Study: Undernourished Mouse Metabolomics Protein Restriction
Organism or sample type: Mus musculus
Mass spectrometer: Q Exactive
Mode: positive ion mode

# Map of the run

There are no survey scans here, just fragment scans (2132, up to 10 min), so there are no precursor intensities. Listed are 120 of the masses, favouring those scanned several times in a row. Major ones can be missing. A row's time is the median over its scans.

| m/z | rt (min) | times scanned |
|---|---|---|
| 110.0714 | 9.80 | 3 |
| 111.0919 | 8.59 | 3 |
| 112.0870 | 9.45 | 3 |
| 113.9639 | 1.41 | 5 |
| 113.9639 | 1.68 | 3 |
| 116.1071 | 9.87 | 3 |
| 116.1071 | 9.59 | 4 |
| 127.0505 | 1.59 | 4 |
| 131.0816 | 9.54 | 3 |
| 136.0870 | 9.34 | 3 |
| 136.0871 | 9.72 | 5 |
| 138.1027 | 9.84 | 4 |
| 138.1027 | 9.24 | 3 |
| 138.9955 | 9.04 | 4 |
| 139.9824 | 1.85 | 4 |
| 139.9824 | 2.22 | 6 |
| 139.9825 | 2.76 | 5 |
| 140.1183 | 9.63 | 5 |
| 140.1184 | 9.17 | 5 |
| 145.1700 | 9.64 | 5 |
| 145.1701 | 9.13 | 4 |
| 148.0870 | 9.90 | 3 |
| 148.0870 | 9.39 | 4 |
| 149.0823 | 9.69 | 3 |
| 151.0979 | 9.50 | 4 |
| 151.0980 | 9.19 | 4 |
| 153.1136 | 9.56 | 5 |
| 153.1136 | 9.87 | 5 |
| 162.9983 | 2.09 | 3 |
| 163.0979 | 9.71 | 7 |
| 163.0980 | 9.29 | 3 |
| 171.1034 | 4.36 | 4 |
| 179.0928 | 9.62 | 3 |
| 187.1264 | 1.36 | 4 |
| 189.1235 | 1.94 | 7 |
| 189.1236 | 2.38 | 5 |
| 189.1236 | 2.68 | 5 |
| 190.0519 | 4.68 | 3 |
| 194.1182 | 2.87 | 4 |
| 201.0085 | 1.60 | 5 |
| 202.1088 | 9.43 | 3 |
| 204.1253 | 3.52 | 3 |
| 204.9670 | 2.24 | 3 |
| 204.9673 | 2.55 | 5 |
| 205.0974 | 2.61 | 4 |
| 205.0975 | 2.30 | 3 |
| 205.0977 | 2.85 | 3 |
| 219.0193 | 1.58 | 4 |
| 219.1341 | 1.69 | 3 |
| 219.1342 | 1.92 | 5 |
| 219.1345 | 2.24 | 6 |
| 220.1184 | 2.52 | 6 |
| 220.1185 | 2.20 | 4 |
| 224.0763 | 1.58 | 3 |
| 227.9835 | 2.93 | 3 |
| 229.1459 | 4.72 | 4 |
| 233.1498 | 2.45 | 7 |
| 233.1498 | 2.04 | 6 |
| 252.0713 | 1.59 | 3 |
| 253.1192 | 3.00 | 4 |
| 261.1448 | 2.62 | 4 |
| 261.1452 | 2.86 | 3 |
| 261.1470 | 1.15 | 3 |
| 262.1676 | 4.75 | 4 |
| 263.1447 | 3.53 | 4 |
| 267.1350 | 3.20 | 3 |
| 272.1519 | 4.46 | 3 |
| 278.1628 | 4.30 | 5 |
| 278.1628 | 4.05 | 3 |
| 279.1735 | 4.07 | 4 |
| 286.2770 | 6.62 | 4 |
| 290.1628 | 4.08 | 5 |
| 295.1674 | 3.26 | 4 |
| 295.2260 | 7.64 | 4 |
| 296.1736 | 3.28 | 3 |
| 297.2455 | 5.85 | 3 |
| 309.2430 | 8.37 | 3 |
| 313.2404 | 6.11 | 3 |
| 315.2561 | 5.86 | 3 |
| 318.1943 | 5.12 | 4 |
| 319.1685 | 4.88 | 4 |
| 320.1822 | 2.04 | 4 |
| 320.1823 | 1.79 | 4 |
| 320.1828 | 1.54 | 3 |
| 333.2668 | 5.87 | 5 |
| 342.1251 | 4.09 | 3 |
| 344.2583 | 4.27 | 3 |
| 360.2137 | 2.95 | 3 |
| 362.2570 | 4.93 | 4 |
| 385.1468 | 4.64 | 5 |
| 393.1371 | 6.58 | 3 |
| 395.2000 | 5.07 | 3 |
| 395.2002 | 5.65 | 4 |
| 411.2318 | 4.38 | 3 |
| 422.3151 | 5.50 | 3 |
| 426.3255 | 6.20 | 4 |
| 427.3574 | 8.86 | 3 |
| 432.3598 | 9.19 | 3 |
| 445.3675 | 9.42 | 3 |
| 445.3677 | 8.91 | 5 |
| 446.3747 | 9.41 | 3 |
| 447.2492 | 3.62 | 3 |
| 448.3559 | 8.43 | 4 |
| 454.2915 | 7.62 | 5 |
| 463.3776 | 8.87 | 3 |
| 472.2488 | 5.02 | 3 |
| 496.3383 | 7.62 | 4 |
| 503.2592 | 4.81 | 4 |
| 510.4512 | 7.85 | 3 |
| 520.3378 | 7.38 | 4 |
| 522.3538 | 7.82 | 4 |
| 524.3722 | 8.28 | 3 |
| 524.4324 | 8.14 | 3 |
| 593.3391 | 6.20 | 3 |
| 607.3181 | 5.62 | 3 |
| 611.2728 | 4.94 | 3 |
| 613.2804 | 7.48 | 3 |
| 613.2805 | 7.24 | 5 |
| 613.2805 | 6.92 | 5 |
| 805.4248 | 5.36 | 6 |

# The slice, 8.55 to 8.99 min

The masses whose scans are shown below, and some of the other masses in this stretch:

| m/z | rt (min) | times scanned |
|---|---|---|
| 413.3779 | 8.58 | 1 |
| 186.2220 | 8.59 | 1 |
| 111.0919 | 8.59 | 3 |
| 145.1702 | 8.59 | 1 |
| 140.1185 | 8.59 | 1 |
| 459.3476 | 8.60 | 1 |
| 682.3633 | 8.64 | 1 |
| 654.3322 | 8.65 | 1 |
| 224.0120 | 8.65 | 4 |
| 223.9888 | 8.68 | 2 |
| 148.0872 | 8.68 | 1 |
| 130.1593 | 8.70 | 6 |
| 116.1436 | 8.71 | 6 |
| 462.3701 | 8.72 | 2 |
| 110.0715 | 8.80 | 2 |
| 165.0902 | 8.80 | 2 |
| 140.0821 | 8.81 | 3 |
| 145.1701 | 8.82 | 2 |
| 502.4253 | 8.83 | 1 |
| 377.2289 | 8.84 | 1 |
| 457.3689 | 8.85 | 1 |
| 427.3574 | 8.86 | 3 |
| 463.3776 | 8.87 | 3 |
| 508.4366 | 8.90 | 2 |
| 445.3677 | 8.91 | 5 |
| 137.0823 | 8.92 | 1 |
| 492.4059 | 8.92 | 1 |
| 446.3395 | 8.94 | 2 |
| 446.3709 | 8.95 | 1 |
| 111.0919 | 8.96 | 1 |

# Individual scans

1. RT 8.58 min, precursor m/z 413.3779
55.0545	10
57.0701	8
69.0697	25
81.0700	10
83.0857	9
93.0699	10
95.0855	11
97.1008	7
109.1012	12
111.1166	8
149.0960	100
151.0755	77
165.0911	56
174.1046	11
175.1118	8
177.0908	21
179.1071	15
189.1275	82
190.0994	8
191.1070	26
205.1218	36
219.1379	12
[M+H-H2O]+ of C29H50O2; a weak lead is alpha-Tocopherol, Cc1c(C)c2c(c(C)c1O)CCC(C)(CCCC(C)CCCC(C)CCCC(C)C)O2 or something close to it.
Peak formulas, by exact mass:
  189.1275: C13H17O+
  175.1118: C12H15O+
  149.0960: C10H13O+
  111.1166: C8H15+
  109.1012: C8H13+
  97.1008: C7H13+
  95.0855: C7H11+
  93.0699: C7H9+
  83.0857: C6H11+
  81.0700: C6H9+
  69.0697: C5H9+
  57.0701: C4H9+
  55.0545: C4H7+

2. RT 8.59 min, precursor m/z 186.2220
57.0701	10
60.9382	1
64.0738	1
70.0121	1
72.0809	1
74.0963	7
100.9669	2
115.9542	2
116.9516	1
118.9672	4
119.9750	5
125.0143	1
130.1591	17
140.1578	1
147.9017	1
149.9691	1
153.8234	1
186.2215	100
Best ion formula, uncertain: C12H28N+. A better scan would help confirm this.
Peak formulas, by exact mass:
  186.2215: C12H28N+ precursor
  130.1591: C8H20N+
  74.0963: C4H12N+
  72.0809: C4H10N+
  57.0701: C4H9+

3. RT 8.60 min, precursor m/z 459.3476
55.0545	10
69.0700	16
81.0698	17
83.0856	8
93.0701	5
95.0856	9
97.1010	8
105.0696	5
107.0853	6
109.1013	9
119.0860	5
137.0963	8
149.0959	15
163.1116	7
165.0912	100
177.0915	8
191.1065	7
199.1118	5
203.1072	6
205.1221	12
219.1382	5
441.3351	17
Ion C29H47O4+, likely [M+H]+ of C29H46O4; structure open.
Peak formulas, by exact mass:
  441.3351: C29H45O3+
  219.1382: C14H19O2+
  205.1221: C13H17O2+
  203.1072: C13H15O2+
  199.1118: C14H15O+
  191.1065: C12H15O2+
  177.0915: C11H13O2+
  165.0912: C10H13O2+
  163.1116: C11H15O+
  149.0959: C10H13O+
  137.0963: C9H13O+
  119.0860: C9H11+
  109.1013: C8H13+
  107.0853: C8H11+
  105.0696: C8H9+
  97.1010: C7H13+
  95.0856: C7H11+
  93.0701: C7H9+
  83.0856: C6H11+
  81.0698: C6H9+
  69.0700: C5H9+
  55.0545: C4H7+
Possible structures for C29H46O4 [M+H]+ (probability):
  CC(=CCCC(C)CCCC(C)CCCC1(C)CCc2c(C)c(O)c(C)c(C)c2O1)C(=O)O (in silico) 0.14
  Cc1c(C)c2c(c(C=O)c1O)CCC(C)(C(=O)CCC(C)CCCC(C)CCCC(C)C)O2 0.10
  none of these 0.76

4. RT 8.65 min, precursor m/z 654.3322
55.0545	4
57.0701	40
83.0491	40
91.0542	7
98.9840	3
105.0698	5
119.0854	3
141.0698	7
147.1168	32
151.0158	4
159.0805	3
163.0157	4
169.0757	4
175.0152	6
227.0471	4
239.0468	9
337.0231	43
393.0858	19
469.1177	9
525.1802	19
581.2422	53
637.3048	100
Best ion formula, uncertain: C33H54NO8P2+.
Peak formulas, by exact mass:
  637.3048: C33H51O8P2+
  581.2422: C29H43O8P2+
  525.1802: C25H35O8P2+
  469.1177: C21H27O8P2+
  393.0858: C15H23O8P2+
  175.0152: C6H8O4P+
  163.0157: C5H8O4P+
  147.1168: C11H15+
  141.0698: C11H9+
  105.0698: C8H9+
  91.0542: C7H7+
  83.0491: C5H7O+
  57.0701: C4H9+
  55.0545: C4H7+
Possible structures for C33H50O8P2 [M+NH4]+ (probability):
  CC(C)(C)c1ccc(OP2(=O)OCC3(CO2)COP(=O)(Oc2ccc(C(C)(C)C)cc2C(C)(C)C)OC3)c(C(C)(C)C)c1 0.43
  none of these 0.57

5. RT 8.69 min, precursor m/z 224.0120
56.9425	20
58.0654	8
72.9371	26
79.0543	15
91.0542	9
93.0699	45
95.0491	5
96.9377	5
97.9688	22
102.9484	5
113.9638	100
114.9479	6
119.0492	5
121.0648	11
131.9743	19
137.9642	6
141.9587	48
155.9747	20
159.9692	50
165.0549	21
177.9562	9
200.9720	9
Reads as inorganic or metal-containing ion.

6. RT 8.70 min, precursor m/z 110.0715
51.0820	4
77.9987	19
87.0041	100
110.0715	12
Best ion formula, uncertain: C5H8N3+. Much of the strong signal is not assigned to this ion.

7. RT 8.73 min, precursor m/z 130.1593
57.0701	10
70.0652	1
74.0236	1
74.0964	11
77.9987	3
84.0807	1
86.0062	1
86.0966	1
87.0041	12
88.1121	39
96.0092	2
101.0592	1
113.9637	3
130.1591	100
Ion formula C8H20N+; adduct and structure open. A better scan would help confirm this.
Peak formulas, by exact mass:
  130.1591: C8H20N+ precursor
  88.1121: C5H14N+
  74.0964: C4H12N+
  57.0701: C4H9+

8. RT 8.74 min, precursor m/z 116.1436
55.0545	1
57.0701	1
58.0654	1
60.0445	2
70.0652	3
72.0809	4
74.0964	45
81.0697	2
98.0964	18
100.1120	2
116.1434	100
Ion C7H18N+, likely [M+H]+ of C7H17N; structure open.
Peak formulas, by exact mass:
  116.1434: C7H18N+ precursor
  74.0964: C4H12N+
  72.0809: C4H10N+
Possible structures for C7H17N [M+H]+ (probability):
  CCCN(CC)CC 0.06
  N,N-diethylpropan-2-amine, CCN(CC)C(C)C 0.05
  none of these 0.89

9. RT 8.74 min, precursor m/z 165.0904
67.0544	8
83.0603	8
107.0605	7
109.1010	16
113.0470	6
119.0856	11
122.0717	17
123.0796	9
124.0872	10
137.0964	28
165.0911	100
Ion C10H13O2+, likely [M+H]+ of C10H12O2; structure open.
Peak formulas, by exact mass:
  165.0911: C10H13O2+ precursor
  137.0964: C9H13O+
  123.0796: C8H11O+
  119.0856: C9H11+
  109.1010: C8H13+
  67.0544: C5H7+
Possible structures for C10H12O2 [M+H]+ (probability):
  Duroquinone, CC1=C(C)C(=O)C(C)=C(C)C1=O 0.42
  none of these 0.58

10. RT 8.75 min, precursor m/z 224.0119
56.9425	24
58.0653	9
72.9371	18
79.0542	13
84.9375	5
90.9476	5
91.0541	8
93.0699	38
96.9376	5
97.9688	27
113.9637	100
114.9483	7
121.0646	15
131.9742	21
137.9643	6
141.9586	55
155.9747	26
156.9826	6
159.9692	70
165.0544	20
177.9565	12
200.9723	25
Reads as inorganic or metal-containing ion.

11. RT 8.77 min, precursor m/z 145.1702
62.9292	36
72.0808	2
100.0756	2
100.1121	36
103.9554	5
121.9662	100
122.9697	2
Ion C8H21N2+, likely [M+H]+ of C8H20N2; structure open. Much of the strong signal is not assigned to this ion.

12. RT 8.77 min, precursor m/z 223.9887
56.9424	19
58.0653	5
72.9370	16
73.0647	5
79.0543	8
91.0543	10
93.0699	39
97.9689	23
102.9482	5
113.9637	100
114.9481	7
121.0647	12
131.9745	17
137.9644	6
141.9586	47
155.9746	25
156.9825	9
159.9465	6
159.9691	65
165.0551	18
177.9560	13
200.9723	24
Reads as inorganic or metal-containing ion.

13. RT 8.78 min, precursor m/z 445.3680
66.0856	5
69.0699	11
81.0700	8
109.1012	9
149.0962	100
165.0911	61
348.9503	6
Ion C29H49O3+, likely [M+H]+ of C29H48O3; structure open.
Peak formulas, by exact mass:
  165.0911: C10H13O2+
  149.0962: C10H13O+
  109.1012: C8H13+
  81.0700: C6H9+
  69.0699: C5H9+
Possible structures for C29H48O3 [M+H]+ (probability):
  Cc1c(C)c2c(c(C)c1O)CC(=O)C(C)(CCCC(C)CCCC(C)CCCC(C)C)O2 0.06
  Cc1c(C)c2c(c(C)c1O)CCC(C)(CCCC(C)CCCC(C)CCCC(C)C=O)O2 (in silico) 0.03
  Cc1c(C)c2c(c(C)c1O)CCC(C)(C(=O)CCC(C)CCCC(C)CCCC(C)C)O2 (in silico) 0.03
  none of these 0.88

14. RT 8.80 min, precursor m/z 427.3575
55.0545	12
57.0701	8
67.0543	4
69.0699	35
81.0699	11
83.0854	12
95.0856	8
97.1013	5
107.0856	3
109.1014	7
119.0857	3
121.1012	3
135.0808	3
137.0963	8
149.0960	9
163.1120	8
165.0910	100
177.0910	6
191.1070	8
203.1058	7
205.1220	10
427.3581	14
Appears at about the same time as scan 13, and together they fit one molecule, C29H48O3, as [M+H]+ there and [M+H-H2O]+ here. The ion is then C29H47O2+.
Peak formulas, by exact mass:
  427.3581: C29H47O2+ precursor
  205.1220: C13H17O2+
  203.1058: C13H15O2+
  191.1070: C12H15O2+
  177.0910: C11H13O2+
  165.0910: C10H13O2+
  163.1120: C11H15O+
  149.0960: C10H13O+
  137.0963: C9H13O+
  109.1014: C8H13+
  97.1013: C7H13+
  95.0856: C7H11+
  83.0854: C6H11+
  81.0699: C6H9+
  69.0699: C5H9+
  57.0701: C4H9+
  55.0545: C4H7+
Possible structures for C29H46O2 [M+H]+ (probability):
  CC(C)=CCCC(C)=CCCC(C)CCCC1(C)CCc2c(C)c(O)c(C)c(C)c2O1 0.49
  none of these 0.51

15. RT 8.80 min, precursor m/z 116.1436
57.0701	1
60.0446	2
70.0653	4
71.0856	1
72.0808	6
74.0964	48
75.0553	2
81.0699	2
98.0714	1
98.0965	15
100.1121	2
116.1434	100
Ion C7H18N+, likely [M+H]+ of C7H17N; structure open. Class: Organonitrogen compounds.
Peak formulas, by exact mass:
  116.1434: C7H18N+ precursor
  100.1121: C6H14N+
  74.0964: C4H12N+
  72.0808: C4H10N+
Possible structures for C7H17N [M+H]+ (probability):
  CCCN(CC)CC 0.06
  N,N-diethylpropan-2-amine, CCN(CC)C(C)C 0.05
  none of these 0.89

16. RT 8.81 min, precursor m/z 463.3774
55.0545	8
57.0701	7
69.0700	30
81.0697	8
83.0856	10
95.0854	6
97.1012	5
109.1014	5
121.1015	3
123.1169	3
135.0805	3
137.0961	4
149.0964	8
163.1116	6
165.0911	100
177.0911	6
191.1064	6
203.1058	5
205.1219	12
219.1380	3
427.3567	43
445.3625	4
[M+H]+ of C29H50O4; a weak lead is Cc1c(C)c2c(c(C)c1O)CCC(C)(CCCC(C)CCCC(C)(O)CCCC(C)(C)O)O2 or something close to it. Class: Prenol lipids.
Peak formulas, by exact mass:
  427.3567: C29H47O2+
  205.1219: C13H17O2+
  203.1058: C13H15O2+
  191.1064: C12H15O2+
  177.0911: C11H13O2+
  165.0911: C10H13O2+
  163.1116: C11H15O+
  149.0964: C10H13O+
  137.0961: C9H13O+
  109.1014: C8H13+
  97.1012: C7H13+
  95.0854: C7H11+
  83.0856: C6H11+
  81.0697: C6H9+
  69.0700: C5H9+
  57.0701: C4H9+
  55.0545: C4H7+
Possible structures for C29H50O4 [M+H]+ (probability):
  Cc1c(C)c2c(c(C)c1O)CCC(C)(CCCC(C)CCCC(C)(O)CCCC(C)(C)O)O2 0.15
  Cc1c(C)c2c(c(C)c1O)CCC(C)(CCCC(C)CC(O)CC(C)CCCC(C)(C)O)O2 0.05
  none of these 0.80

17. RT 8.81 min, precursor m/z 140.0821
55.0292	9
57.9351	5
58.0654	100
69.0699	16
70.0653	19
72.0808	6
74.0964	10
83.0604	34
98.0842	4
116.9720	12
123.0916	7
Ion C6H10N3O+, likely [M+H]+ of C6H9N3O; structure open.
Peak formulas, by exact mass:
  83.0604: C4H7N2+
  72.0808: C4H10N+
  70.0653: C4H8N+
  69.0699: C5H9+
  58.0654: C3H8N+
  55.0292: C2H3N2+

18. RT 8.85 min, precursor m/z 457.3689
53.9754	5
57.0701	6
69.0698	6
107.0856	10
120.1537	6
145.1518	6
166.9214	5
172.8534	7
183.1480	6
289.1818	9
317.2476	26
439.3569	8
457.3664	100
Best ion formula, uncertain: C30H49O3+.
Peak formulas, by exact mass:
  457.3664: C30H49O3+ precursor
  439.3569: C30H47O2+
  317.2476: C21H33O2+
  289.1818: C18H25O3+
  107.0856: C8H11+
  69.0698: C5H9+
  57.0701: C4H9+
Possible structures (probability):
  Sapelin a, CC(C)(O)C1OCC(C2CCC3(C)C4=CCC5C(C)(C)C(O)CCC5(C)C4CCC23C)CC1O as [M+H-H2O]+ 0.13
  CC(C)CCCC(C)C1CCC2(C)C3=C(C(=O)CC12C)C1(C)CCC(O)C(C)(C)C1CC3=O as [M+H]+ 0.12
  CC(C)CCCC(C)C1CC(=O)C2(C=O)C3=CCC4C(C)(C)C(O)CCC4(C)C3CCC12C as [M+H]+ 0.07
  none of these 0.68

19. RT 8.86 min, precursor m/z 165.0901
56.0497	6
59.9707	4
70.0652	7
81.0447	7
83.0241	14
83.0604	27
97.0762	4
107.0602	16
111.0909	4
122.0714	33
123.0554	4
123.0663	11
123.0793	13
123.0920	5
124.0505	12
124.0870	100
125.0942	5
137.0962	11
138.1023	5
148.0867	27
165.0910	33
Best ion formula, uncertain: C10H13O2+. A better scan would help confirm this.
Peak formulas, by exact mass:
  165.0910: C10H13O2+ precursor
  137.0962: C9H13O+
  123.0793: C8H11O+

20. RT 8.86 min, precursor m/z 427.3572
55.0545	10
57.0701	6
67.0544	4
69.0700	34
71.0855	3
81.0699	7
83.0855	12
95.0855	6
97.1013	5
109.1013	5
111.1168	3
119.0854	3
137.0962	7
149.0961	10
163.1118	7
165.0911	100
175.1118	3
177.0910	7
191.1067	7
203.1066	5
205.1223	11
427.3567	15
Comes out with scan 16, and together they fit one molecule, C29H50O4, as [M+H]+ there and [M+H-2H2O]+ here. So this ion is probably C29H47O2+.
Peak formulas, by exact mass:
  427.3567: C29H47O2+ precursor
  205.1223: C13H17O2+
  203.1066: C13H15O2+
  191.1067: C12H15O2+
  177.0910: C11H13O2+
  165.0911: C10H13O2+
  163.1118: C11H15O+
  149.0961: C10H13O+
  137.0962: C9H13O+
  109.1013: C8H13+
  97.1013: C7H13+
  95.0855: C7H11+
  83.0855: C6H11+
  81.0699: C6H9+
  69.0700: C5H9+
  67.0544: C5H7+
  57.0701: C4H9+
  55.0545: C4H7+
Possible structures for C29H46O2 [M+H]+ (probability):
  CC(C)=CCCC(C)=CCCC(C)CCCC1(C)CCc2c(C)c(O)c(C)c(C)c2O1 0.49
  none of these 0.51

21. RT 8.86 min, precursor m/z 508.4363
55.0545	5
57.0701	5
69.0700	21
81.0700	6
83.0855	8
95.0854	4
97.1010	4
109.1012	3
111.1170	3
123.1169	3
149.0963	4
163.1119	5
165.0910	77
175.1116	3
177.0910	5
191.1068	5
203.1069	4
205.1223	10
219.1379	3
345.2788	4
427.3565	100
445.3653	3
Ion C31H58NO4+, likely [M+NH4]+ of C31H54O4; structure open. A better scan would help confirm this.
Peak formulas, by exact mass:
  427.3565: C29H47O2+
  205.1223: C13H17O2+
  203.1069: C13H15O2+
  191.1068: C12H15O2+
  177.0910: C11H13O2+
  165.0910: C10H13O2+
  163.1119: C11H15O+
  149.0963: C10H13O+
  95.0854: C7H11+
  83.0855: C6H11+
  81.0700: C6H9+
  69.0700: C5H9+
  57.0701: C4H9+
  55.0545: C4H7+

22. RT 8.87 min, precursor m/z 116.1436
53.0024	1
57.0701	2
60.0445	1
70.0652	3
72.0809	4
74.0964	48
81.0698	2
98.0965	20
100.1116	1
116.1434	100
Ion C7H18N+, likely [M+H]+ of C7H17N; structure open. Class: Organonitrogen compounds.
Peak formulas, by exact mass:
  116.1434: C7H18N+ precursor
  74.0964: C4H12N+
  72.0809: C4H10N+
Possible structures for C7H17N [M+H]+ (probability):
  CCCN(CC)CC 0.06
  N,N-diethylpropan-2-amine, CCN(CC)C(C)C 0.05
  none of these 0.89

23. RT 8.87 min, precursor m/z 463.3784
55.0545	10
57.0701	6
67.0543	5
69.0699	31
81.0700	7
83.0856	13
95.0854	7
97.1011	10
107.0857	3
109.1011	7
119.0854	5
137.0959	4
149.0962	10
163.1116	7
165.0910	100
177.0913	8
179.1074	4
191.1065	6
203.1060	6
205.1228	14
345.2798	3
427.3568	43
[M+H]+ of C29H50O4; a weak lead is Cc1c(C)c2c(c(C)c1O)CCC(C)(CCCC(C)CCCC(C)(O)CCCC(C)(C)O)O2 or something close to it.
Peak formulas, by exact mass:
  427.3568: C29H47O2+
  205.1228: C13H17O2+
  203.1060: C13H15O2+
  191.1065: C12H15O2+
  177.0913: C11H13O2+
  165.0910: C10H13O2+
  163.1116: C11H15O+
  149.0962: C10H13O+
  119.0854: C9H11+
  109.1011: C8H13+
  97.1011: C7H13+
  95.0854: C7H11+
  83.0856: C6H11+
  81.0700: C6H9+
  69.0699: C5H9+
  67.0543: C5H7+
  57.0701: C4H9+
  55.0545: C4H7+
Possible structures for C29H50O4 [M+H]+ (probability):
  Cc1c(C)c2c(c(C)c1O)CCC(C)(CCCC(C)CCCC(C)(O)CCCC(C)(C)O)O2 0.15
  Cc1c(C)c2c(c(C)c1O)CCC(C)(CCCC(C)CC(O)CC(C)CCCC(C)(C)O)O2 0.05
  none of these 0.80

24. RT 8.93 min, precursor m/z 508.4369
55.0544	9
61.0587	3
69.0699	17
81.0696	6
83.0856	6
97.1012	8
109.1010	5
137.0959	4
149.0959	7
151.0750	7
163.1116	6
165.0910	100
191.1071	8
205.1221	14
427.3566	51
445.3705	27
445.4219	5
Ion C31H58NO4+, likely [M+NH4]+ of C31H54O4; structure open. Class: Prenol lipids.
Peak formulas, by exact mass:
  445.3705: C29H49O3+
  427.3566: C29H47O2+
  205.1221: C13H17O2+
  191.1071: C12H15O2+
  165.0910: C10H13O2+
  163.1116: C11H15O+
  151.0750: C9H11O2+
  149.0959: C10H13O+
  137.0959: C9H13O+
  109.1010: C8H13+
  97.1012: C7H13+
  83.0856: C6H11+
  81.0696: C6H9+
  69.0699: C5H9+
  55.0544: C4H7+

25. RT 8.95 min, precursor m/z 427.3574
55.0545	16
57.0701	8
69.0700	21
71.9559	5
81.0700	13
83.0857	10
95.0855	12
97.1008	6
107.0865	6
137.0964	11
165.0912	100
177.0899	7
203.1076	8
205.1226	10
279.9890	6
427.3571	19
Appears at about the same time as scan 16, and the two masses fit one molecule, C29H50O4, as [M+H]+ there and [M+H-2H2O]+ here. The ion is then C29H47O2+.
Peak formulas, by exact mass:
  427.3571: C29H47O2+ precursor
  205.1226: C13H17O2+
  203.1076: C13H15O2+
  177.0899: C11H13O2+
  165.0912: C10H13O2+
  137.0964: C9H13O+
  107.0865: C8H11+
  97.1008: C7H13+
  95.0855: C7H11+
  83.0857: C6H11+
  81.0700: C6H9+
  69.0700: C5H9+
  57.0701: C4H9+
  55.0545: C4H7+
Possible structures for C29H46O2 [M+H]+ (probability):
  CC(C)=CCCC(C)=CCCC(C)CCCC1(C)CCc2c(C)c(O)c(C)c(C)c2O1 0.49
  none of these 0.51

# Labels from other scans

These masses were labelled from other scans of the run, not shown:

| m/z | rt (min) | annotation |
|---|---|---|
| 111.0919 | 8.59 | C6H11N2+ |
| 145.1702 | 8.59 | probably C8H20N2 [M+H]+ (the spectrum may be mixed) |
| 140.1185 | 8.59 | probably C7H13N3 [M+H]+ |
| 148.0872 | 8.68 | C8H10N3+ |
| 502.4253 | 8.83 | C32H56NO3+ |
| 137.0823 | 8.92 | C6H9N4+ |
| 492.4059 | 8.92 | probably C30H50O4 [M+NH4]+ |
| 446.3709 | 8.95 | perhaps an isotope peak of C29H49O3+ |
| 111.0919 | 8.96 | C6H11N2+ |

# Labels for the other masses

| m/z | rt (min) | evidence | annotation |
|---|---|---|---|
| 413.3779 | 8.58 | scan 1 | tentatively alpha-Tocopherol or an isomer, C29H50O2 [M+H-H2O]+ |
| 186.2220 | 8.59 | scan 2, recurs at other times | tentatively C12H28N+ (perhaps background, or a peak's tail) |
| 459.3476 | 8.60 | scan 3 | probably C29H46O4 [M+H]+ |
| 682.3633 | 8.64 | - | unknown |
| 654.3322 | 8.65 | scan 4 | tentatively C33H54NO8P2+ |
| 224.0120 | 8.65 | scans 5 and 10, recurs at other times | probably an inorganic or metal-containing ion (perhaps background, or a peak's tail) |
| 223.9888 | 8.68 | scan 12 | probably an inorganic or metal-containing ion |
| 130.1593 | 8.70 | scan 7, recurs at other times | probably C8H20N+ (perhaps background, or a peak's tail) |
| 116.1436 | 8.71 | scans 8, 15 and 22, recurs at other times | probably C7H17N [M+H]+ (perhaps background, or a peak's tail) |
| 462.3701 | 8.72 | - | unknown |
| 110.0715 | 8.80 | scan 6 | tentatively C5H8N3+ (the spectrum may be mixed) |
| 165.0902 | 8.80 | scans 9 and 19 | probably C10H12O2 [M+H]+ |
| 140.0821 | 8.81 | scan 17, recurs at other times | probably C6H9N3O [M+H]+ (perhaps background, or a peak's tail) |
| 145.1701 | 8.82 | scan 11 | probably C8H20N2 [M+H]+ (the spectrum may be mixed) |
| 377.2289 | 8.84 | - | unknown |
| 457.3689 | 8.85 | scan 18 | tentatively C30H49O3+ |
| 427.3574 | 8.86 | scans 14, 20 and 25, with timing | probably [M+H-2H2O]+ of the molecule that gives 463.3776 (C29H50O4) |
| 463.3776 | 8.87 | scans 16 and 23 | tentatively Cc1c(C)c2c(c(C)c1O)CCC(C)(CCCC(C)CCCC(C)(O)CCCC(C)(C)O)O2 or an isomer, C29H50O4 [M+H]+ |
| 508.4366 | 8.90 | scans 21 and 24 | probably C31H54O4 [M+NH4]+ |
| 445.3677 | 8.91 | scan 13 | probably C29H48O3 [M+H]+ |
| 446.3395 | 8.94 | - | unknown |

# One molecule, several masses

- At 8.87 min, 2 masses probably come from one molecule, tentatively Cc1c(C)c2c(c(C)c1O)CCC(C)(CCCC(C)CCCC(C)(O)CCCC(C)(C)O)O2 or an isomer (C29H50O4): 463.3776 [M+H]+ and 427.3574 [M+H-2H2O]+.